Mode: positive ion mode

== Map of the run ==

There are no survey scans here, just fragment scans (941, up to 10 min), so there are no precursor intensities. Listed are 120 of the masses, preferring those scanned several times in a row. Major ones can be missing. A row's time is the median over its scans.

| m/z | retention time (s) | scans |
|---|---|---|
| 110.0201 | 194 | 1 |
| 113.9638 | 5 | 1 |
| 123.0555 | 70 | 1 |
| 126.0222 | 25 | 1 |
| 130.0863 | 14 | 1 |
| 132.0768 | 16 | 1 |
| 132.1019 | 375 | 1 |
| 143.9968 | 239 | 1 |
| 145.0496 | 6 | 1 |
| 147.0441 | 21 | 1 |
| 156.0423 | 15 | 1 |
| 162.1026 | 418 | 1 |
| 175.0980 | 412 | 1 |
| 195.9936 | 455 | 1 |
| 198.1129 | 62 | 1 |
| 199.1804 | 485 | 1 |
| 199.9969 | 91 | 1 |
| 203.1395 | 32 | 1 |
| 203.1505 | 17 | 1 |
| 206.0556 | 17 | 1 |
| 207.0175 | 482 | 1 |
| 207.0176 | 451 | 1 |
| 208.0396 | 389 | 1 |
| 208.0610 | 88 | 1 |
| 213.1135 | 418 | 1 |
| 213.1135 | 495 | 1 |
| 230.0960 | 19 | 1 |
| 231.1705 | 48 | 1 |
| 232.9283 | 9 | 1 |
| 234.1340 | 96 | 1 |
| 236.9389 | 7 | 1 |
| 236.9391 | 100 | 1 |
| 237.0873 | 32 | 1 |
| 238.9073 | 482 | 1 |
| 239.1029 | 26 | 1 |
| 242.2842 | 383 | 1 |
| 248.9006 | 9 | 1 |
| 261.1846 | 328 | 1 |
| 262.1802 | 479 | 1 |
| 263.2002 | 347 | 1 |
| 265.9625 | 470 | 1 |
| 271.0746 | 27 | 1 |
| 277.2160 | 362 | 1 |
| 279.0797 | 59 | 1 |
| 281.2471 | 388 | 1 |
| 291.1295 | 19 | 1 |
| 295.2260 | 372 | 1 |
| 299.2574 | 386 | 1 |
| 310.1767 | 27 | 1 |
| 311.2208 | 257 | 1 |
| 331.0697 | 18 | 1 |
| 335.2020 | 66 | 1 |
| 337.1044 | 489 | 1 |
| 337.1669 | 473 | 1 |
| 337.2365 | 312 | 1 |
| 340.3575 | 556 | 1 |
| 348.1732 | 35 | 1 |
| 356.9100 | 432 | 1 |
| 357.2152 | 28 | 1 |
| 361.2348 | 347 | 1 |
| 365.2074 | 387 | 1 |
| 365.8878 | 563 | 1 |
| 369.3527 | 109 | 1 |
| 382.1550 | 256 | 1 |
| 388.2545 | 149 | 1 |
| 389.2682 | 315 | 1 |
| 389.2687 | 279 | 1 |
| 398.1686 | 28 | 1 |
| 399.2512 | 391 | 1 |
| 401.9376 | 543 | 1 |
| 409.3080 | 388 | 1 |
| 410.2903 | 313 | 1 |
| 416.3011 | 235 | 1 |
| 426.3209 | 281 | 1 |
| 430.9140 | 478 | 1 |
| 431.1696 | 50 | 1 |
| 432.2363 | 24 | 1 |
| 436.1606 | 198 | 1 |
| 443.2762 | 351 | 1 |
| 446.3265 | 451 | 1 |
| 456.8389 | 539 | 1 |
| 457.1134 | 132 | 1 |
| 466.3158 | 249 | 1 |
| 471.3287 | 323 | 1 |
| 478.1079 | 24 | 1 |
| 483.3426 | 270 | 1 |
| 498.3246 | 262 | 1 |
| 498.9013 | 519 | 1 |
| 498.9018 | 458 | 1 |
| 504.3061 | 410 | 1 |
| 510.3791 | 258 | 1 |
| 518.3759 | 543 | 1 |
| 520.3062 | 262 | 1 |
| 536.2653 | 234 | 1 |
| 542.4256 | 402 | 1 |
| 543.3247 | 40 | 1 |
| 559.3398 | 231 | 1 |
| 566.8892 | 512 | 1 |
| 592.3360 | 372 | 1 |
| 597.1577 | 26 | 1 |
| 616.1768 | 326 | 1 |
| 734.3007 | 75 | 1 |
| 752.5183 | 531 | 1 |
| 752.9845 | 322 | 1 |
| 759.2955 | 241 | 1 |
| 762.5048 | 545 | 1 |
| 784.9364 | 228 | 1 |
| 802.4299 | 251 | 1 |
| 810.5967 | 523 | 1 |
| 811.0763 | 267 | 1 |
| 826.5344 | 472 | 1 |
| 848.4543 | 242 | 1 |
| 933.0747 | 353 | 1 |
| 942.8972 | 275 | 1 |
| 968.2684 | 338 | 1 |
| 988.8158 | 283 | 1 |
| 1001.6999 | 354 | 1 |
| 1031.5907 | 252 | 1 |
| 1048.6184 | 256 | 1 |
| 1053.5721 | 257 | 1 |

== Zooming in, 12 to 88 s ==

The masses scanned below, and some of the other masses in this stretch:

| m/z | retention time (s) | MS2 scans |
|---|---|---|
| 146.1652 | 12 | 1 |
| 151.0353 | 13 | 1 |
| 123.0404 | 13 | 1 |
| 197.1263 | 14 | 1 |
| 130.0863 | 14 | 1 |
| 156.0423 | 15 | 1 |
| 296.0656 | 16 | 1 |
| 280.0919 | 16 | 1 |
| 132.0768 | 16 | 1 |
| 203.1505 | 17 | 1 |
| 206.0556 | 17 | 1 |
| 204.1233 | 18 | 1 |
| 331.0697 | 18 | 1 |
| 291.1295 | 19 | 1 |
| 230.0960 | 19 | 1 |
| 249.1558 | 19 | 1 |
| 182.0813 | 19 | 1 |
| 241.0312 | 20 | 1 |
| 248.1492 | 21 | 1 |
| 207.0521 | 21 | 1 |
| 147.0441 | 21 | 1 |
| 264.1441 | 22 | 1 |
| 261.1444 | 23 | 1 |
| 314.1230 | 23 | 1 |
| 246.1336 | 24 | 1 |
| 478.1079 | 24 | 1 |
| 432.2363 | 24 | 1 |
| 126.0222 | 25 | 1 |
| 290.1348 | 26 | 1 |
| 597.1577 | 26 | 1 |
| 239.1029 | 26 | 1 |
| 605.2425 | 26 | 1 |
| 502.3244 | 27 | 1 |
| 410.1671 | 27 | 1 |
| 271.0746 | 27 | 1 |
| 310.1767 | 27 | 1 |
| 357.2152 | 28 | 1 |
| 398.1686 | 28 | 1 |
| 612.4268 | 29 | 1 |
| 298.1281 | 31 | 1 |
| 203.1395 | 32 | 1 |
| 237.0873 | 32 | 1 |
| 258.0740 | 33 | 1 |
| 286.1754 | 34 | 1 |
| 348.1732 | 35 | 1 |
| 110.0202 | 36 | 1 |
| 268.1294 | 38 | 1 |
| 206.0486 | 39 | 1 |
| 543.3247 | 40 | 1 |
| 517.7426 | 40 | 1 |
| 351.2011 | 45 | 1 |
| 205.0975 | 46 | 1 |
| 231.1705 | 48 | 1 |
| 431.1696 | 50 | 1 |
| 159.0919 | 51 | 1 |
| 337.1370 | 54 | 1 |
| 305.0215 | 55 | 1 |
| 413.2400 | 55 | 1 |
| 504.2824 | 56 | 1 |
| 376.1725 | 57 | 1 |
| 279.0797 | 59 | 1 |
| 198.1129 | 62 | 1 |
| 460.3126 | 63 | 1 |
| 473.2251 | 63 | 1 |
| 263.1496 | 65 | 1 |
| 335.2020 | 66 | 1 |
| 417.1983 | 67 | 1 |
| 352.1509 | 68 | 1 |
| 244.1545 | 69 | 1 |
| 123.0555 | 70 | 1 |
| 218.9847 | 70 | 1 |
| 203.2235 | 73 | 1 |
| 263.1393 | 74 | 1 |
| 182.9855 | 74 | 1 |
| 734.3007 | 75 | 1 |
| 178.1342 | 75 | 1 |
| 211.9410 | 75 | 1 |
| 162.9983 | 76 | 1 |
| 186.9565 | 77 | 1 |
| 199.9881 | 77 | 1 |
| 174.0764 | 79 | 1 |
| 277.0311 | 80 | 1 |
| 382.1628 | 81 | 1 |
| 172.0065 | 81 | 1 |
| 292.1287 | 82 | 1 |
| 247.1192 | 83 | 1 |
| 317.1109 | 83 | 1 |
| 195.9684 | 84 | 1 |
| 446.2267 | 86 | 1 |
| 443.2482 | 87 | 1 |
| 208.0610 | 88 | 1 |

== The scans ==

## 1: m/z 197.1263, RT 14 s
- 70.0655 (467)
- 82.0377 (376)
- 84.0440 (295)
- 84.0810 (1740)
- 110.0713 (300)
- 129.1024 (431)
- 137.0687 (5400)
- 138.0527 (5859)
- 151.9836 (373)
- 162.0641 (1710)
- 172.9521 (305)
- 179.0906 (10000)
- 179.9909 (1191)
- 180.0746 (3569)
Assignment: Composition C8H18N2NaO2+; not identified further. This ion alone may not settle the call.

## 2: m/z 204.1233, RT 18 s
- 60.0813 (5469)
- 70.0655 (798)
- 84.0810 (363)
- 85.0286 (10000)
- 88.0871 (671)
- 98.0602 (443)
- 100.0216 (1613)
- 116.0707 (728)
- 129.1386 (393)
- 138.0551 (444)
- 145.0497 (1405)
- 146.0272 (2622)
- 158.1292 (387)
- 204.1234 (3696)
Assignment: Composition C9H18NO4+; not identified further. Estimated probability 1.00.
Assigned peaks:
  60.0813 C3H10N+
  70.0655 C4H8N+
  85.0286 C4H5O2+
  98.0602 C5H8NO+
  116.0707 C5H10NO2+ (loss of C4H8O2)
  138.0551 C7H8NO2+
  145.0497 C6H9O4+ (loss of C3H9N)
  204.1234 precursor

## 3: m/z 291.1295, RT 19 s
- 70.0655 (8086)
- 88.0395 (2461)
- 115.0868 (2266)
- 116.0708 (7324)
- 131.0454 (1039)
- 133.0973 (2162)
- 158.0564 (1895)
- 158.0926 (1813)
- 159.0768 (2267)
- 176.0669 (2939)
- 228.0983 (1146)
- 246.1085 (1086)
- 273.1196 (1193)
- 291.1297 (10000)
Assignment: Level 2: Argininosuccinic acid | C10H18N4O6 | [M+H]+ | N=C(NCCCC(N)C(=O)O)NC(CC(=O)O)C(=O)O. Compound class: Organic acids and derivatives / Carboxylic acids and derivatives.
Assigned peaks:
  70.0655 C4H8N+
  88.0395 C3H6NO2+
  115.0868 C5H11N2O+
  116.0708 C5H10NO2+
  131.0454 C4H7N2O3+
  133.0973 C5H13N2O2+
  158.0564 C5H8N3O3+
  159.0768 C6H11N2O3+
  176.0669 C5H10N3O4+
  228.0983 C9H14N3O4+ (loss of CH5NO2)
  246.1085 C9H16N3O5+ (loss of CH3NO)
  273.1196 C10H17N4O5+ (loss of H2O)
  291.1297 precursor

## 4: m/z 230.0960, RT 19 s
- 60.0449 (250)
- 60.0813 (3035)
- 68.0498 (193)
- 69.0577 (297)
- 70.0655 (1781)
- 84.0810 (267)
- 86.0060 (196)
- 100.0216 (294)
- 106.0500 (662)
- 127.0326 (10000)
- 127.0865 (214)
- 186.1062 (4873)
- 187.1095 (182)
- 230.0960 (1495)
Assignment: Level 2: Ergothioneine | C9H15N3O2S | [M+H]+ | C[N+](C)(C)C(Cc1c[nH]c(=S)[nH]1)C(=O)[O-] No standard was run, so an isomer is possible.
Assigned peaks:
  60.0813 C3H10N+ protonated trimethylamine
  68.0498 C4H6N+
  86.0060 C3H4NS+
  100.0216 C4H6NS+
  127.0326 C5H7N2S+
  186.1062 C8H16N3S+ (loss of CO2)
  230.0960 precursor

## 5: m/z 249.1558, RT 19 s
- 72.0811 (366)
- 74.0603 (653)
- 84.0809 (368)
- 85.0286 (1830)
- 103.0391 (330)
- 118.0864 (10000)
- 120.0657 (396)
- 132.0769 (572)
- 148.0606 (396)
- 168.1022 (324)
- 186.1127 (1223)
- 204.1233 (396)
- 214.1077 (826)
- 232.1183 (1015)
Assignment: Composition C9H21N4O4+; not identified further. This ion alone may not settle the call. Estimated probability 0.94.
Assigned peaks:
  74.0603 C3H8NO+
  85.0286 C4H5O2+
  118.0864 C5H12NO2+
  132.0769 C4H10N3O2+

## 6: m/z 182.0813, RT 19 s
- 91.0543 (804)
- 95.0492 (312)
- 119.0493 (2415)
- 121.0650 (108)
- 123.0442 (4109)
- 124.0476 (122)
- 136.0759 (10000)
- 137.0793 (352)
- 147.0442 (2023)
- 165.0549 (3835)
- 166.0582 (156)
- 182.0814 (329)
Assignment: [M+H]+, C9H11NO3, C(c1ccc(O)cc1)C(N)C(=O)O, Tyrosine [level 2].
Assigned peaks:
  91.0543 C7H7+ (loss of C2H5NO3)
  95.0492 C6H7O+ (loss of C3H5NO2)
  119.0493 C8H7O+ (loss of CH5NO2)
  121.0650 C8H9O+ (loss of CH3NO2)
  123.0442 C7H7O2+ (loss of C2H5NO)
  136.0759 C8H10NO+ (loss of CH2O2)
  147.0442 C9H7O2+ (loss of H2O + NH3)
  165.0549 C9H9O3+ (loss of NH3)
  182.0814 precursor

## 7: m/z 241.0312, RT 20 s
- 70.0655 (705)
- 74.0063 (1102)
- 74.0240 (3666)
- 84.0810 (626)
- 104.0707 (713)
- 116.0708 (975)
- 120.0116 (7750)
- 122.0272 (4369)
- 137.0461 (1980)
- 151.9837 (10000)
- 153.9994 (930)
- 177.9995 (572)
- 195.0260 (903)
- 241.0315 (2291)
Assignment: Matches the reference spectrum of Cystine. Formula C6H12N2O4S2, ion [M+H]+, structure NC(CSSCC(N)C(=O)O)C(=O)O.
Assigned peaks:
  74.0063 C2H4NS+
  74.0240 C2H4NO2+
  120.0116 C3H6NO2S+
  122.0272 C3H8NO2S+
  151.9837 C3H6NO2S2+ (loss of C3H7NO2)
  153.9994 C3H8NO2S2+ (loss of C3H5NO2)
  177.9995 C5H8NO2S2+ (loss of CH5NO2)
  195.0260 C5H11N2O2S2+ (loss of CH2O2)
  241.0315 precursor

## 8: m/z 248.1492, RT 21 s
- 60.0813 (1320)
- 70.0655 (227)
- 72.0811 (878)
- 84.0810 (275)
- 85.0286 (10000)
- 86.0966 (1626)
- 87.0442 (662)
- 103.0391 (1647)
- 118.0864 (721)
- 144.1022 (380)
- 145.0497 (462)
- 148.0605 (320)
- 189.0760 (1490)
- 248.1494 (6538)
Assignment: CAR 4:0;O, C11H21NO5, [M+H]+; acylcarnitine by its class-specific fragments. The places of the oxygens and of any double bond are not determined.
Assigned peaks:
  60.0813 C3H10N+
  72.0811 C4H10N+
  85.0286 C4H5O2+
  86.0966 C5H12N+
  87.0442 C4H7O2+
  103.0391 C4H7O3+
  118.0864 C5H12NO2+
  145.0497 C6H9O4+
  189.0760 C8H13O5+ (loss of C3H9N)
  248.1494 precursor

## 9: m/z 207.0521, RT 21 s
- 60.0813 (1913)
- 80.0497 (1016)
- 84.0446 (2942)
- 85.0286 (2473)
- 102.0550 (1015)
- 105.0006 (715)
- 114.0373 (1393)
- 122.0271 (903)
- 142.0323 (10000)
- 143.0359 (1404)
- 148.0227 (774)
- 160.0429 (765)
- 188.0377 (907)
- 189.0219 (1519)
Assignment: Ion C7H12NO4S+, likely [M+H]+ of C7H11NO4S; structure open. The selected precursor is its M+1 isotope peak. Estimated probability 0.80.

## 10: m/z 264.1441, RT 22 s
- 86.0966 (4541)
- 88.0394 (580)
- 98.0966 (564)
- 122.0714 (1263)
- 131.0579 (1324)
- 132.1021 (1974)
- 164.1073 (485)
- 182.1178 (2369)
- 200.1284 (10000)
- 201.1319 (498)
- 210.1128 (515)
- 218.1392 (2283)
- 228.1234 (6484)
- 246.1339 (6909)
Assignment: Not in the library, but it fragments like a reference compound (CC(C)CC(NC(C=O)C(O)C(O)C(O)CO)C(=O)O) offset by -30.0106 = -CH2O. Ion C11H22NO6+, neutral C11H21NO6. The link is tentative.
Assigned peaks:
  86.0966 C5H12N+
  88.0394 C3H6NO2+
  98.0966 C6H12N+
  132.1021 C6H14NO2+
  164.1073 C10H14NO+
  182.1178 C10H16NO2+
  200.1284 C10H18NO3+ (loss of CH2O2 + H2O)
  210.1128 C11H16NO3+ (loss of 3 H2O)
  218.1392 C10H20NO4+ (loss of CH2O2)
  228.1234 C11H18NO4+ (loss of 2 H2O)
  246.1339 C11H20NO5+ (loss of H2O)

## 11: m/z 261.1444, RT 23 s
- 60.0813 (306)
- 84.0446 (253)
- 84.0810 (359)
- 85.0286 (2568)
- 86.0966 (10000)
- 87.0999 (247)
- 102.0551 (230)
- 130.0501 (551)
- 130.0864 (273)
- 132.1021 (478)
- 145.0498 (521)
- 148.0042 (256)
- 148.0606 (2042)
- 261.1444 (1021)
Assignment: Level 2: Leu-Glu | C11H20N2O5 | [M+H]+ | CC(C)CC(N)C(=O)NC(CCC(=O)O)C(=O)O Regioisomers cannot be ruled out by MS2.
Assigned peaks:
  84.0446 C4H6NO+
  84.0810 C5H10N+
  85.0286 C4H5O2+
  86.0966 C5H12N+
  102.0551 C4H8NO2+
  130.0501 C5H8NO3+
  130.0864 C6H12NO2+
  148.0606 C5H10NO4+
  261.1444 precursor

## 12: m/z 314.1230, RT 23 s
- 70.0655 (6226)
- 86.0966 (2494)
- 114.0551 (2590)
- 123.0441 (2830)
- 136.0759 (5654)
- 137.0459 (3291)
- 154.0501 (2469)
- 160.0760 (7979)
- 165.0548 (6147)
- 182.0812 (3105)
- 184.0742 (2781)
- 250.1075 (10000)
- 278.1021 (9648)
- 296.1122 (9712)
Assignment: Ion C14H20NO7+, likely [M+H]+ of C14H19NO7; structure open. Estimated probability 0.95. Class: Carboxylic acids and derivatives.
Assigned peaks:
  70.0655 C4H8N+
  86.0966 C5H12N+
  114.0551 C5H8NO2+
  123.0441 C7H7O2+
  136.0759 C8H10NO+
  154.0501 C7H8NO3+
  160.0760 C10H10NO+
  165.0548 C9H9O3+
  182.0812 C9H12NO3+
  250.1075 C13H16NO4+ (loss of CH2O2 + H2O)
  278.1021 C14H16NO5+ (loss of 2 H2O)
  296.1122 C14H18NO6+ (loss of H2O)
Chance of each structure for C14H19NO7 [M+H]+:
  0.13 O=C(O)C(Cc1ccc(O)cc1)NCC1(O)OCC(O)C1O (in silico)
  0.06 O=C(O)C(Cc1ccc(O)cc1)NCC(=O)C(O)C(O)CO (in silico)
  0.81 none of these

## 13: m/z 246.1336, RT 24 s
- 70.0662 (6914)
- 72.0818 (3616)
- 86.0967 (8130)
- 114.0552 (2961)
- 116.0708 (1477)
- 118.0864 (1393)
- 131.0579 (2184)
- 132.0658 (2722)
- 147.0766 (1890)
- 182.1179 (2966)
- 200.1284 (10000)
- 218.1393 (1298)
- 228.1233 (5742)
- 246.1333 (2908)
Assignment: Composition C11H20NO5+; not identified further. Estimated probability 0.95. Class: Carboxylic acids and derivatives.
Assigned peaks:
  72.0818 C4H10N+
  86.0967 C5H12N+
  114.0552 C5H8NO2+
  116.0708 C5H10NO2+
  118.0864 C5H12NO2+
  132.0658 C5H10NO3+
  182.1179 C10H16NO2+ (loss of CH2O2 + H2O)
  200.1284 C10H18NO3+ (loss of CH2O2)
  218.1393 C10H20NO4+ (loss of CO)
  228.1233 C11H18NO4+ (loss of H2O)
  246.1333 precursor

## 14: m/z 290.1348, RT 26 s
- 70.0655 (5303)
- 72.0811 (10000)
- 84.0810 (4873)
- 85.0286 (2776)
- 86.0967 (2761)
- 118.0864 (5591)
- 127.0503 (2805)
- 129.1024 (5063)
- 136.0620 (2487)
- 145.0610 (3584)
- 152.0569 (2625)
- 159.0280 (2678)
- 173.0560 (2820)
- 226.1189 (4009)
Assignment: Ion C11H20N3O6+, likely [M+H]+ of C11H19N3O6; structure open. Estimated probability 0.99.
Assigned peaks:
  70.0655 C4H8N+
  72.0811 C4H10N+
  84.0810 C5H10N+
  85.0286 C4H5O2+
  86.0967 C5H12N+
  118.0864 C5H12NO2+
  127.0503 C5H7N2O2+
  129.1024 C6H13N2O+
  145.0610 C5H9N2O3+
  159.0280 C4H5N3O4+•
  173.0560 C6H9N2O4+
  226.1189 C10H16N3O3+ (loss of CH2O2 + H2O)
Chance of each structure for C11H19N3O6 [M+H]+:
  0.40 Asp-Gly-Val, CC(C)C(NC(=O)CNC(=O)C(N)CC(=O)O)C(=O)O
  0.10 Gly-Asp-Val, CC(C)C(NC(=O)C(CC(=O)O)NC(=O)CN)C(=O)O
  0.04 Gly-Val-Asp, CC(C)C(NC(=O)CN)C(=O)NC(CC(=O)O)C(=O)O
  0.46 none of these

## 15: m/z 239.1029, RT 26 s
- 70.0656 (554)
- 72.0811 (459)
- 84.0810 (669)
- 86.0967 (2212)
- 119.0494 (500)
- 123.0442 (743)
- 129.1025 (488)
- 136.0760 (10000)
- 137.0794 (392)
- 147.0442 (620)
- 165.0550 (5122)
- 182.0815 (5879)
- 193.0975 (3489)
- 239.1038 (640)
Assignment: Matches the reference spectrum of Gly-Tyr. Formula C11H14N2O4, ion [M+H]+, structure NCC(=O)NC(Cc1ccc(O)cc1)C(=O)O.
Assigned peaks:
  70.0656 C4H8N+
  72.0811 C4H10N+
  84.0810 C5H10N+
  86.0967 C5H12N+
  119.0494 C8H7O+
  123.0442 C7H7O2+
  136.0760 C8H10NO+ tyrosine immonium
  147.0442 C9H7O2+ (loss of C2H8N2O2)
  165.0550 C9H9O3+ (loss of C2H6N2O)
  182.0815 C9H12NO3+ (loss of C2H3NO)
  193.0975 C10H13N2O2+ (loss of CH2O2)
  239.1038 precursor

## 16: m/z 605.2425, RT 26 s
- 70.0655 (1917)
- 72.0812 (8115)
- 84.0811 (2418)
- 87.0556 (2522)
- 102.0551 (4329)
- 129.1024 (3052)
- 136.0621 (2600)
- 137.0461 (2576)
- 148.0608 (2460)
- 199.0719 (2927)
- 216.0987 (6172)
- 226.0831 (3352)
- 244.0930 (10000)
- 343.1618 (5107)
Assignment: Ion C23H37N6O13+, likely [M+H]+ of C23H36N6O13; structure open. Estimated probability 0.96.
Assigned peaks:
  70.0655 C4H8N+
  72.0812 C4H10N+
  84.0811 C5H10N+
  87.0556 C3H7N2O+
  102.0551 C4H8NO2+
  129.1024 C6H13N2O+
  136.0621 C5H6N5+
  137.0461 C5H5N4O+
  148.0608 C5H10NO4+
  216.0987 C8H14N3O4+
  226.0831 C9H12N3O4+
  244.0930 C9H14N3O5+
Chance of each structure for C23H36N6O13 [M+H]+:
  0.17 CC(C)C(NC(=O)C(CCC(=O)O)NC(=O)C(N)CC(N)=O)C(=O)NC(CC(=O)O)C(=O)NC(CCC(=O)O)C(=O)O (in silico)
  0.04 CC(C)C(NC(=O)C(CCC(=O)O)NC(=O)C(N)CC(N)=O)C(=O)NC(CCC(=O)O)C(=O)NC(CC(=O)O)C(=O)O (in silico)
  0.79 none of these

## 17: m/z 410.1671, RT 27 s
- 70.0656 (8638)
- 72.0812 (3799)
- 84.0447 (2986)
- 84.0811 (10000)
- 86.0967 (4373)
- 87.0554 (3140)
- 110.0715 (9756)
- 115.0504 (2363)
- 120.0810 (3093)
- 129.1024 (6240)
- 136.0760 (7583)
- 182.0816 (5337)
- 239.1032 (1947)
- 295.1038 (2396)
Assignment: Ion C17H24N5O7+, likely [M+H]+ of C17H23N5O7; structure open. Estimated probability 0.95.
Assigned peaks:
  70.0656 C4H8N+
  72.0812 C4H10N+
  84.0447 C4H6NO+
  84.0811 C5H10N+
  86.0967 C5H12N+
  87.0554 C3H7N2O+
  110.0715 C5H8N3+
  115.0504 C4H7N2O2+
  120.0810 C8H10N+
  129.1024 C6H13N2O+
  136.0760 C8H10NO+
  182.0816 C9H12NO3+
  239.1032 C11H15N2O4+
  295.1038 C12H15N4O5+
Chance of each structure for C17H23N5O7 [M+H]+:
  0.20 CC(=O)NC(CC(=O)O)C(=O)NC(Cc1cnc[nH]1)C(=O)N1CCCC1C(=O)O (in silico)
  0.80 none of these

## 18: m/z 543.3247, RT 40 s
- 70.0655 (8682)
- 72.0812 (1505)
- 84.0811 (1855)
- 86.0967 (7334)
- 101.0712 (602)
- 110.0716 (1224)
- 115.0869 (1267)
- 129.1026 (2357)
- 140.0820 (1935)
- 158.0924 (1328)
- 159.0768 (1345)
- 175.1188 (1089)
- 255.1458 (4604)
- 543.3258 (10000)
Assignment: Ion C23H43N8O7+, likely [M+H]+ of C23H42N8O7; structure open. Estimated probability 0.96. Class: Polypeptides.
Assigned peaks:
  70.0655 C4H8N+
  72.0812 C4H10N+
  84.0811 C5H10N+
  86.0967 C5H12N+
  101.0712 C4H9N2O+
  110.0716 C5H8N3+
  115.0869 C5H11N2O+
  129.1026 C6H13N2O+
  140.0820 C6H10N3O+
  158.0924 C6H12N3O2+
  159.0768 C6H11N2O3+
  175.1188 C6H15N4O2+
  255.1458 C11H19N4O3+
  543.3258 precursor

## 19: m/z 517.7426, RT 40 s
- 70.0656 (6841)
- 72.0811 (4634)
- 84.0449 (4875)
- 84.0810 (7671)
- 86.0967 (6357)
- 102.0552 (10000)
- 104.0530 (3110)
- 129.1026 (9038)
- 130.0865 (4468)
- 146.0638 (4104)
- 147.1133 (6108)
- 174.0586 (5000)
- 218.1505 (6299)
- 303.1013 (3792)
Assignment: By mass alone: 147.1133 C6H15N2O2+, 130.0865 C6H12NO2+, 129.1026 C6H13N2O+, 102.0552 C4H8NO2+, 86.0967 C5H12N+, 84.0810 C5H10N+, 84.0449 C4H6NO+, 72.0811 C4H10N+, 70.0656 C4H8N+. No formula scored well. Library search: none.

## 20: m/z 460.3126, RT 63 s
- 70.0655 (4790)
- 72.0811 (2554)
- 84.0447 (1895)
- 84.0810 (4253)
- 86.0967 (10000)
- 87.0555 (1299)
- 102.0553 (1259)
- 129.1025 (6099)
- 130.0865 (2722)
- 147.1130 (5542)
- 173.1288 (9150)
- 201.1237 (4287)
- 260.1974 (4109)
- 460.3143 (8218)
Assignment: Ion C21H42N5O6+, likely [M+H]+ of C21H41N5O6; structure open. Estimated probability 0.98. Class: Polypeptides.
Assigned peaks:
  70.0655 C4H8N+
  72.0811 C4H10N+
  84.0447 C4H6NO+
  84.0810 C5H10N+
  86.0967 C5H12N+
  87.0555 C3H7N2O+
  102.0553 C4H8NO2+
  129.1025 C6H13N2O+
  130.0865 C6H12NO2+
  147.1130 C6H15N2O2+
  173.1288 C8H17N2O2+
  201.1237 C9H17N2O3+
  260.1974 C12H26N3O3+
  460.3143 precursor

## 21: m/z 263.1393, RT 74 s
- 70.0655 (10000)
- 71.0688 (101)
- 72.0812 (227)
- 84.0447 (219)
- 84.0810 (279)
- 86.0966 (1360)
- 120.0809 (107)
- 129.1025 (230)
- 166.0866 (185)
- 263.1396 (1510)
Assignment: Likely Prolylyphenylalanine, O=C(O)C(Cc1ccccc1)NC(=O)C1CCCN1 or a close isomer (C14H18N2O3, [M+H]+). Estimated probability 0.77. Class: Carboxylic acids and derivatives.
Assigned peaks:
  70.0655 C4H8N+
  86.0966 C5H12N+
  263.1396 precursor

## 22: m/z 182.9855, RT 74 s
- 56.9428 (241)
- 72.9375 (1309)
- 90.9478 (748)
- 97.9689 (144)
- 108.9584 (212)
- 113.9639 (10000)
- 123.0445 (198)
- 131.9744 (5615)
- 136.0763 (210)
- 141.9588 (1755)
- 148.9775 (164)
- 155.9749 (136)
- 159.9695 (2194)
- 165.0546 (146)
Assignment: Likely inorganic or metal-containing ion. Estimated probability 0.80.

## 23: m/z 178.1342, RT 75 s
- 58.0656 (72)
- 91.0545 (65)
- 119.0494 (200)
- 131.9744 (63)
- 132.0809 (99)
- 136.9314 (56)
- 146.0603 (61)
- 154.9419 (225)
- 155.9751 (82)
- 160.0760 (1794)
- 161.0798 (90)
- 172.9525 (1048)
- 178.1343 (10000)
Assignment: Tentative composition C10H16N3+. Possibly formed in the source.

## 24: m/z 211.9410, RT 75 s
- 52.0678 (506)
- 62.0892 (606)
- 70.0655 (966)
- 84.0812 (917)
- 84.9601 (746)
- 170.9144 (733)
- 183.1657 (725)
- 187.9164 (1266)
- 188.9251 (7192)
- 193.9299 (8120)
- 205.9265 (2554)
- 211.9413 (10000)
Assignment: Likely inorganic or metal-containing ion. Estimated probability 0.80.

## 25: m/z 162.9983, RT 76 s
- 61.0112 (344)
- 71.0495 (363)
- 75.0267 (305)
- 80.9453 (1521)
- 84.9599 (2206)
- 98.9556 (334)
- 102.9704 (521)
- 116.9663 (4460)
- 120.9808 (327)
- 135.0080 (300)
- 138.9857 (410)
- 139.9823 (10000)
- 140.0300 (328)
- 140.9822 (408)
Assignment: Likely inorganic or metal-containing ion. This scan alone may not settle the call. Estimated probability 0.78.

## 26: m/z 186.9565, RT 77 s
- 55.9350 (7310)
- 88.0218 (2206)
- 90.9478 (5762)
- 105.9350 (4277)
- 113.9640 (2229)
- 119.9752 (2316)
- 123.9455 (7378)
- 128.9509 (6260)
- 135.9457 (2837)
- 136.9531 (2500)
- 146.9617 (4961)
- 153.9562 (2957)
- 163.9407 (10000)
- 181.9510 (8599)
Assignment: Likely inorganic or metal-containing ion. Estimated probability 0.80.

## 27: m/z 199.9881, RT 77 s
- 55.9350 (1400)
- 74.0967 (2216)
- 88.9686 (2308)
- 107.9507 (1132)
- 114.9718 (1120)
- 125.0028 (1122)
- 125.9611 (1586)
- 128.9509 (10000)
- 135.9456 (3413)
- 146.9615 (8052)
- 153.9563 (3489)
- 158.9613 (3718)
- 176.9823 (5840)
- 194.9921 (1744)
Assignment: Likely inorganic or metal-containing ion. Estimated probability 0.80.

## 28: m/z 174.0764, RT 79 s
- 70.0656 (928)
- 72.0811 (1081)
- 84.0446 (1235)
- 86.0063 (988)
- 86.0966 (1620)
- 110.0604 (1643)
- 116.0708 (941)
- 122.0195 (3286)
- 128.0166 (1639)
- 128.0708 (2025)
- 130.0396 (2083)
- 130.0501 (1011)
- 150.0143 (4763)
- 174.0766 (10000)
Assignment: Tentative composition C7H12NO4+. The call may need more than this one scan.

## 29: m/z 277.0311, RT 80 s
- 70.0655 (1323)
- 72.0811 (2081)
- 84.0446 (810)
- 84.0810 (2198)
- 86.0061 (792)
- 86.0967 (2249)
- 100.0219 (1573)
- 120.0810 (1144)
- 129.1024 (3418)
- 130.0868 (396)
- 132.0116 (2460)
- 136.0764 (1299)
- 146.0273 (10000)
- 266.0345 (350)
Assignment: Ion C9H13N2O4S2+, likely [M+H]+ of C9H12N2O4S2; structure open. Estimated probability 0.79. Class: Carboxylic acids and derivatives.
Assigned peaks:
  70.0655 C4H8N+
  72.0811 C4H10N+
  84.0446 C4H6NO+
  84.0810 C5H10N+
  86.0061 C3H4NS+
  100.0219 C4H6NS+
  120.0810 C8H10N+
  129.1024 C6H13N2O+
  132.0116 C4H6NO2S+
  136.0764 C8H10NO+
  146.0273 C5H8NO2S+
Chance of each structure for C9H12N2O4S2 [M+H]+:
  0.07 O=C(O)C1CSC(CC2NC(C(=O)O)CS2)=N1 (in silico)
  0.03 O=C(O)C1CSC(N2CCC(=S)C2C(=O)O)N1
  0.90 none of these

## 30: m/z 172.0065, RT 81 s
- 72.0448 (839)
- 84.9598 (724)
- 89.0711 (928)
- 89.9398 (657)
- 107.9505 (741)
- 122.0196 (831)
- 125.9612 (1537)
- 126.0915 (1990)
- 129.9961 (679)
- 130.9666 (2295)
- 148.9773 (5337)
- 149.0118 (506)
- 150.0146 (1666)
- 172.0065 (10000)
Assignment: Likely inorganic or metal-containing ion. This scan alone may not settle the call. Estimated probability 0.78.

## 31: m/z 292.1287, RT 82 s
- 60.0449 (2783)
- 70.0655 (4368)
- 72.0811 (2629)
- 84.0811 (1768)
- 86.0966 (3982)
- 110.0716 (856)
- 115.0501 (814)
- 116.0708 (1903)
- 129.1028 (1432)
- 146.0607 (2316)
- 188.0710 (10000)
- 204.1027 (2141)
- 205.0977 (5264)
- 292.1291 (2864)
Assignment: Likely NC(CO)C(=O)NC(Cc1c[nH]c2ccccc12)C(=O)O or a close isomer (C14H17N3O4, [M+H]+). Estimated probability 0.71.
Assigned peaks:
  60.0449 C2H6NO+
  70.0655 C4H8N+
  72.0811 C4H10N+
  84.0811 C5H10N+
  86.0966 C5H12N+
  110.0716 C5H8N3+
  115.0501 C4H7N2O2+
  116.0708 C5H10NO2+
  129.1028 C6H13N2O+
  146.0607 C9H8NO+
  188.0710 C11H10NO2+
  204.1027 C12H14NO2+ (loss of C2H4N2O2)
  205.0977 C11H13N2O2+ (loss of C3H5NO2)
  292.1291 precursor

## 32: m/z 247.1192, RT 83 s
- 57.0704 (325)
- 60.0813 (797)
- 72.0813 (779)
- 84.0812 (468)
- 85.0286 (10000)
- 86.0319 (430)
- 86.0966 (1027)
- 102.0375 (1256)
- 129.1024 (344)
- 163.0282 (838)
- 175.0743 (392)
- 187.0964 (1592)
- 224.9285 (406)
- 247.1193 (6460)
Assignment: By mass alone: 86.0966 C5H12N+, 85.0286 C4H5O2+, 72.0813 C4H10N+, 60.0813 C3H10N+. Ranked ion formulas (unconfirmed): C12H15N4O2+, score 0.17. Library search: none.

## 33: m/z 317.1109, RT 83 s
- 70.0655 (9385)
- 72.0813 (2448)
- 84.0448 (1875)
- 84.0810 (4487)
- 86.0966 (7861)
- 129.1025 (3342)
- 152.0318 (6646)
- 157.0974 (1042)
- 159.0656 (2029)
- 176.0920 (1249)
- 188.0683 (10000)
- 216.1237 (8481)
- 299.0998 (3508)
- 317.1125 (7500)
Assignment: Tentatively Glutamylphenylalanine, NC(CCC(=O)NC(Cc1ccccc1)C(=O)O)C(=O)O (C14H18N2O5, [M+Na]+). Estimated probability 0.65. Class: Carboxylic acids and derivatives.
Assigned peaks:
  70.0655 C4H8N+
  72.0813 C4H10N+
  84.0448 C4H6NO+
  84.0810 C5H10N+
  86.0966 C5H12N+
  129.1025 C6H13N2O+
  152.0318 C5H7NNaO3+
  157.0974 C7H13N2O2+
  159.0656 C7H11O4+
  176.0920 C7H14NO4+
  188.0683 C9H11NNaO2+
  299.0998 C14H16N2NaO4+ (loss of H2O)
  317.1125 precursor
Chance of each structure for C14H18N2O5 [M+Na]+:
  0.65 Glutamylphenylalanine, NC(CCC(=O)NC(Cc1ccccc1)C(=O)O)C(=O)O
  0.35 none of these

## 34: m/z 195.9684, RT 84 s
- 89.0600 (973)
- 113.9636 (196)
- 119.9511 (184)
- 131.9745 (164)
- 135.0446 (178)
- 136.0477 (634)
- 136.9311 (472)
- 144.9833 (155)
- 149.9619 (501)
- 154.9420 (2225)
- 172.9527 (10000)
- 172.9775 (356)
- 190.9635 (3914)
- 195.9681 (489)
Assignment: Likely inorganic or metal-containing ion. Estimated probability 0.80.

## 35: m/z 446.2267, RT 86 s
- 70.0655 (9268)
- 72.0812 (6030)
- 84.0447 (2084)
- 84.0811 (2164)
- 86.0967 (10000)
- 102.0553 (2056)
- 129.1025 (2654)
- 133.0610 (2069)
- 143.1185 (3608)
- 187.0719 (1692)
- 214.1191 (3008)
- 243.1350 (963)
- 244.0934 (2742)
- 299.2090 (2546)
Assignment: Ion C18H32N5O8+, likely [M+H]+ of C18H31N5O8; structure open. This scan alone may not settle the call. Estimated probability 0.75.
Assigned peaks:
  70.0655 C4H8N+
  72.0812 C4H10N+
  84.0447 C4H6NO+
  84.0811 C5H10N+
  86.0967 C5H12N+
  102.0553 C4H8NO2+
  129.1025 C6H13N2O+
  133.0610 C4H9N2O3+
  143.1185 C7H15N2O+
  187.0719 C7H11N2O4+
  214.1191 C9H16N3O3+
  243.1350 C11H19N2O4+
  244.0934 C9H14N3O5+
  299.2090 C14H27N4O3+
Chance of each structure for C18H31N5O8 [M+H]+:
  0.08 CC(C)CC(NC(=O)C(C)NC(=O)C(CCC(N)=O)NC(=O)C(N)CC(=O)O)C(=O)O (in silico)
  0.03 CCC(C)C(NC(=O)C(C)NC(=O)C(CCC(N)=O)NC(=O)C(N)CC(=O)O)C(=O)O (in silico)
  0.89 none of these

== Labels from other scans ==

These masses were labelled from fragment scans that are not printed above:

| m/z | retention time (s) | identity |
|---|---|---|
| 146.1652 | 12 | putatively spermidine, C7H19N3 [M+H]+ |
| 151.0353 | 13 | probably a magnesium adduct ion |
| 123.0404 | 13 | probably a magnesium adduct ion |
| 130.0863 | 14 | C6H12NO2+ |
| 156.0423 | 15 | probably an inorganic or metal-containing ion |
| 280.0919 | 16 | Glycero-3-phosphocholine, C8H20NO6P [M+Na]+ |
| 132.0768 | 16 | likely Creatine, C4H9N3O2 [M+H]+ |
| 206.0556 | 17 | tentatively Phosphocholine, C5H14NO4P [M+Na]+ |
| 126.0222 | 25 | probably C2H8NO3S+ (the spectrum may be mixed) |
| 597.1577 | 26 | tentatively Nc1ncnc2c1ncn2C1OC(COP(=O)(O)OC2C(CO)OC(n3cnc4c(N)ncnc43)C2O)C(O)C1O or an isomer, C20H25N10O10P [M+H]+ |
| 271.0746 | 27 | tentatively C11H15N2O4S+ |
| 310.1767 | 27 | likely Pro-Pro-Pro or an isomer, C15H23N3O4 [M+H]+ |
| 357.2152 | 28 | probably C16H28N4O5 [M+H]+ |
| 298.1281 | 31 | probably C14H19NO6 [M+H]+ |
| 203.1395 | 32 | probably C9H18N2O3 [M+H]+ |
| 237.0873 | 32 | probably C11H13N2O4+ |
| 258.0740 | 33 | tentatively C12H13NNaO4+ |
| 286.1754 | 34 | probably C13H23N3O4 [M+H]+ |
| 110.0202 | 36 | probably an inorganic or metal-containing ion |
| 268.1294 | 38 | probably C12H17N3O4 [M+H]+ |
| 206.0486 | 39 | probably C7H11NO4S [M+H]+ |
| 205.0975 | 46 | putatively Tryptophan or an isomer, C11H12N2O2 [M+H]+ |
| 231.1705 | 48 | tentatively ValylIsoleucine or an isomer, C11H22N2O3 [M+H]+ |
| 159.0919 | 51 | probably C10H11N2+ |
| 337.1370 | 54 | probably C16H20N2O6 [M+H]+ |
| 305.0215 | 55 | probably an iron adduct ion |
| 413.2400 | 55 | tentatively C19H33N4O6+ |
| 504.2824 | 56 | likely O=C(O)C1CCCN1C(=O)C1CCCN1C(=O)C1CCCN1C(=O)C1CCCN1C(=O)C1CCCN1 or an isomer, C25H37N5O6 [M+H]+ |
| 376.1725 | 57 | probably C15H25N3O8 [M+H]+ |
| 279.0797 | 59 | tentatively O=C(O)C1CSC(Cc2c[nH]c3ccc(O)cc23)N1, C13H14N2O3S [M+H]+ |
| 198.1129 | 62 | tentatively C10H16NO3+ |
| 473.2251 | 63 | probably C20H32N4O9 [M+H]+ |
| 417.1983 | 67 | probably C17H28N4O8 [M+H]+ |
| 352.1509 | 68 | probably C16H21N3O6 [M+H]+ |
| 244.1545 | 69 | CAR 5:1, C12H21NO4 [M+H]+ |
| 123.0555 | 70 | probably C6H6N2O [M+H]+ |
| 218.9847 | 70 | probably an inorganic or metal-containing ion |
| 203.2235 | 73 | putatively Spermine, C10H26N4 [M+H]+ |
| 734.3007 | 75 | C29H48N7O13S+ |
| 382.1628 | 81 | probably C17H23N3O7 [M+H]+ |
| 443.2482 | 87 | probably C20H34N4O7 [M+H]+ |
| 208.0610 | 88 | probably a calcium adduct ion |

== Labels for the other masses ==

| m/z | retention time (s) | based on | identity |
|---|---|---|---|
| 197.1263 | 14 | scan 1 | probably C8H18N2NaO2+ |
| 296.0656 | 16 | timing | probably [M+K]+ of the molecule that gives 280.0919 (Glycero-3-phosphocholine) |
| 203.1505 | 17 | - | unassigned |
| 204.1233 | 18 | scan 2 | C9H18NO4+ |
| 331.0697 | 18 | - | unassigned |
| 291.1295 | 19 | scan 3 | putatively Argininosuccinic acid, C10H18N4O6 [M+H]+ |
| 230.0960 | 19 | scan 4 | putatively Ergothioneine, C9H15N3O2S [M+H]+ |
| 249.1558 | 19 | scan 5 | probably C9H21N4O4+ |
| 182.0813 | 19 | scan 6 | putatively Tyrosine, C9H11NO3 [M+H]+ |
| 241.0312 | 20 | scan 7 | putatively Cystine, C6H12N2O4S2 [M+H]+ |
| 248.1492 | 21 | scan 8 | CAR 4:0;O, C11H21NO5 [M+H]+ |
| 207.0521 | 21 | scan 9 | perhaps an isotope peak of C7H12NO4S+ |
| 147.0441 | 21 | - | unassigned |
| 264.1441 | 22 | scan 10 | C11H22NO6+ |
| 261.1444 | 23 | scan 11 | putatively Leu-Glu or an isomer, C11H20N2O5 [M+H]+ |
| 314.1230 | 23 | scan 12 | probably C14H19NO7 [M+H]+ |
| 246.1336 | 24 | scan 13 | C11H20NO5+ |
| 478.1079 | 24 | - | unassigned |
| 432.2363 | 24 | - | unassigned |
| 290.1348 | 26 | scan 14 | probably C11H19N3O6 [M+H]+ |
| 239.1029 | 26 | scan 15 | putatively Gly-Tyr, C11H14N2O4 [M+H]+ |
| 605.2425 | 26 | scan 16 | probably C23H36N6O13 [M+H]+ |
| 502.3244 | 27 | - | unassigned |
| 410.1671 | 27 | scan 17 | probably C17H23N5O7 [M+H]+ |
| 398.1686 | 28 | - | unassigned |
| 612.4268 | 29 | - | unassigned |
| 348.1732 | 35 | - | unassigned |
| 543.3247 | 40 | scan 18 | probably C23H42N8O7 [M+H]+ |
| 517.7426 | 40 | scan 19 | unassigned |
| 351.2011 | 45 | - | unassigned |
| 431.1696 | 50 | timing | probably [2M+Na]+ of the molecule that gives 205.0975 (putatively Tryptophan or an isomer) |
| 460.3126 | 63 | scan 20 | probably C21H41N5O6 [M+H]+ |
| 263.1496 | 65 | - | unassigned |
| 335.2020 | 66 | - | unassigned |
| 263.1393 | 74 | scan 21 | likely Prolylyphenylalanine or an isomer, C14H18N2O3 [M+H]+ |
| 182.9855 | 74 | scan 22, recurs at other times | probably an inorganic or metal-containing ion (perhaps background, or a peak's tail) |
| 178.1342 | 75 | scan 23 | tentatively C10H16N3+ |
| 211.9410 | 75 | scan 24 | probably an inorganic or metal-containing ion |
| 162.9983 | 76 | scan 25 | probably an inorganic or metal-containing ion |
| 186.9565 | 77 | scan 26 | probably an inorganic or metal-containing ion |
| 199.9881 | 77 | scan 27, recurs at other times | probably an inorganic or metal-containing ion (perhaps background, or a peak's tail) |
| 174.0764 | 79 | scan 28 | tentatively C7H12NO4+ |
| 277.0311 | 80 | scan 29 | probably C9H12N2O4S2 [M+H]+ |
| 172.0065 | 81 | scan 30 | probably an inorganic or metal-containing ion |
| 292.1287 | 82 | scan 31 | likely NC(CO)C(=O)NC(Cc1c[nH]c2ccccc12)C(=O)O or an isomer, C14H17N3O4 [M+H]+ |
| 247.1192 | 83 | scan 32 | unassigned |
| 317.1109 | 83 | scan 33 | tentatively Glutamylphenylalanine, C14H18N2O5 [M+Na]+ |
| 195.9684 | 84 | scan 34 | probably an inorganic or metal-containing ion |
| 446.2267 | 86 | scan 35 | probably C18H31N5O8 [M+H]+ |

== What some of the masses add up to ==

- At 16 s, 2 masses probably come from one molecule, Glycero-3-phosphocholine (C8H20NO6P): 280.0919 [M+Na]+ and 296.0656 [M+K]+.
- At 46 s, 2 masses probably come from one molecule, putatively Tryptophan or an isomer (C11H12N2O2): 205.0975 [M+H]+ and 431.1696 [2M+Na]+.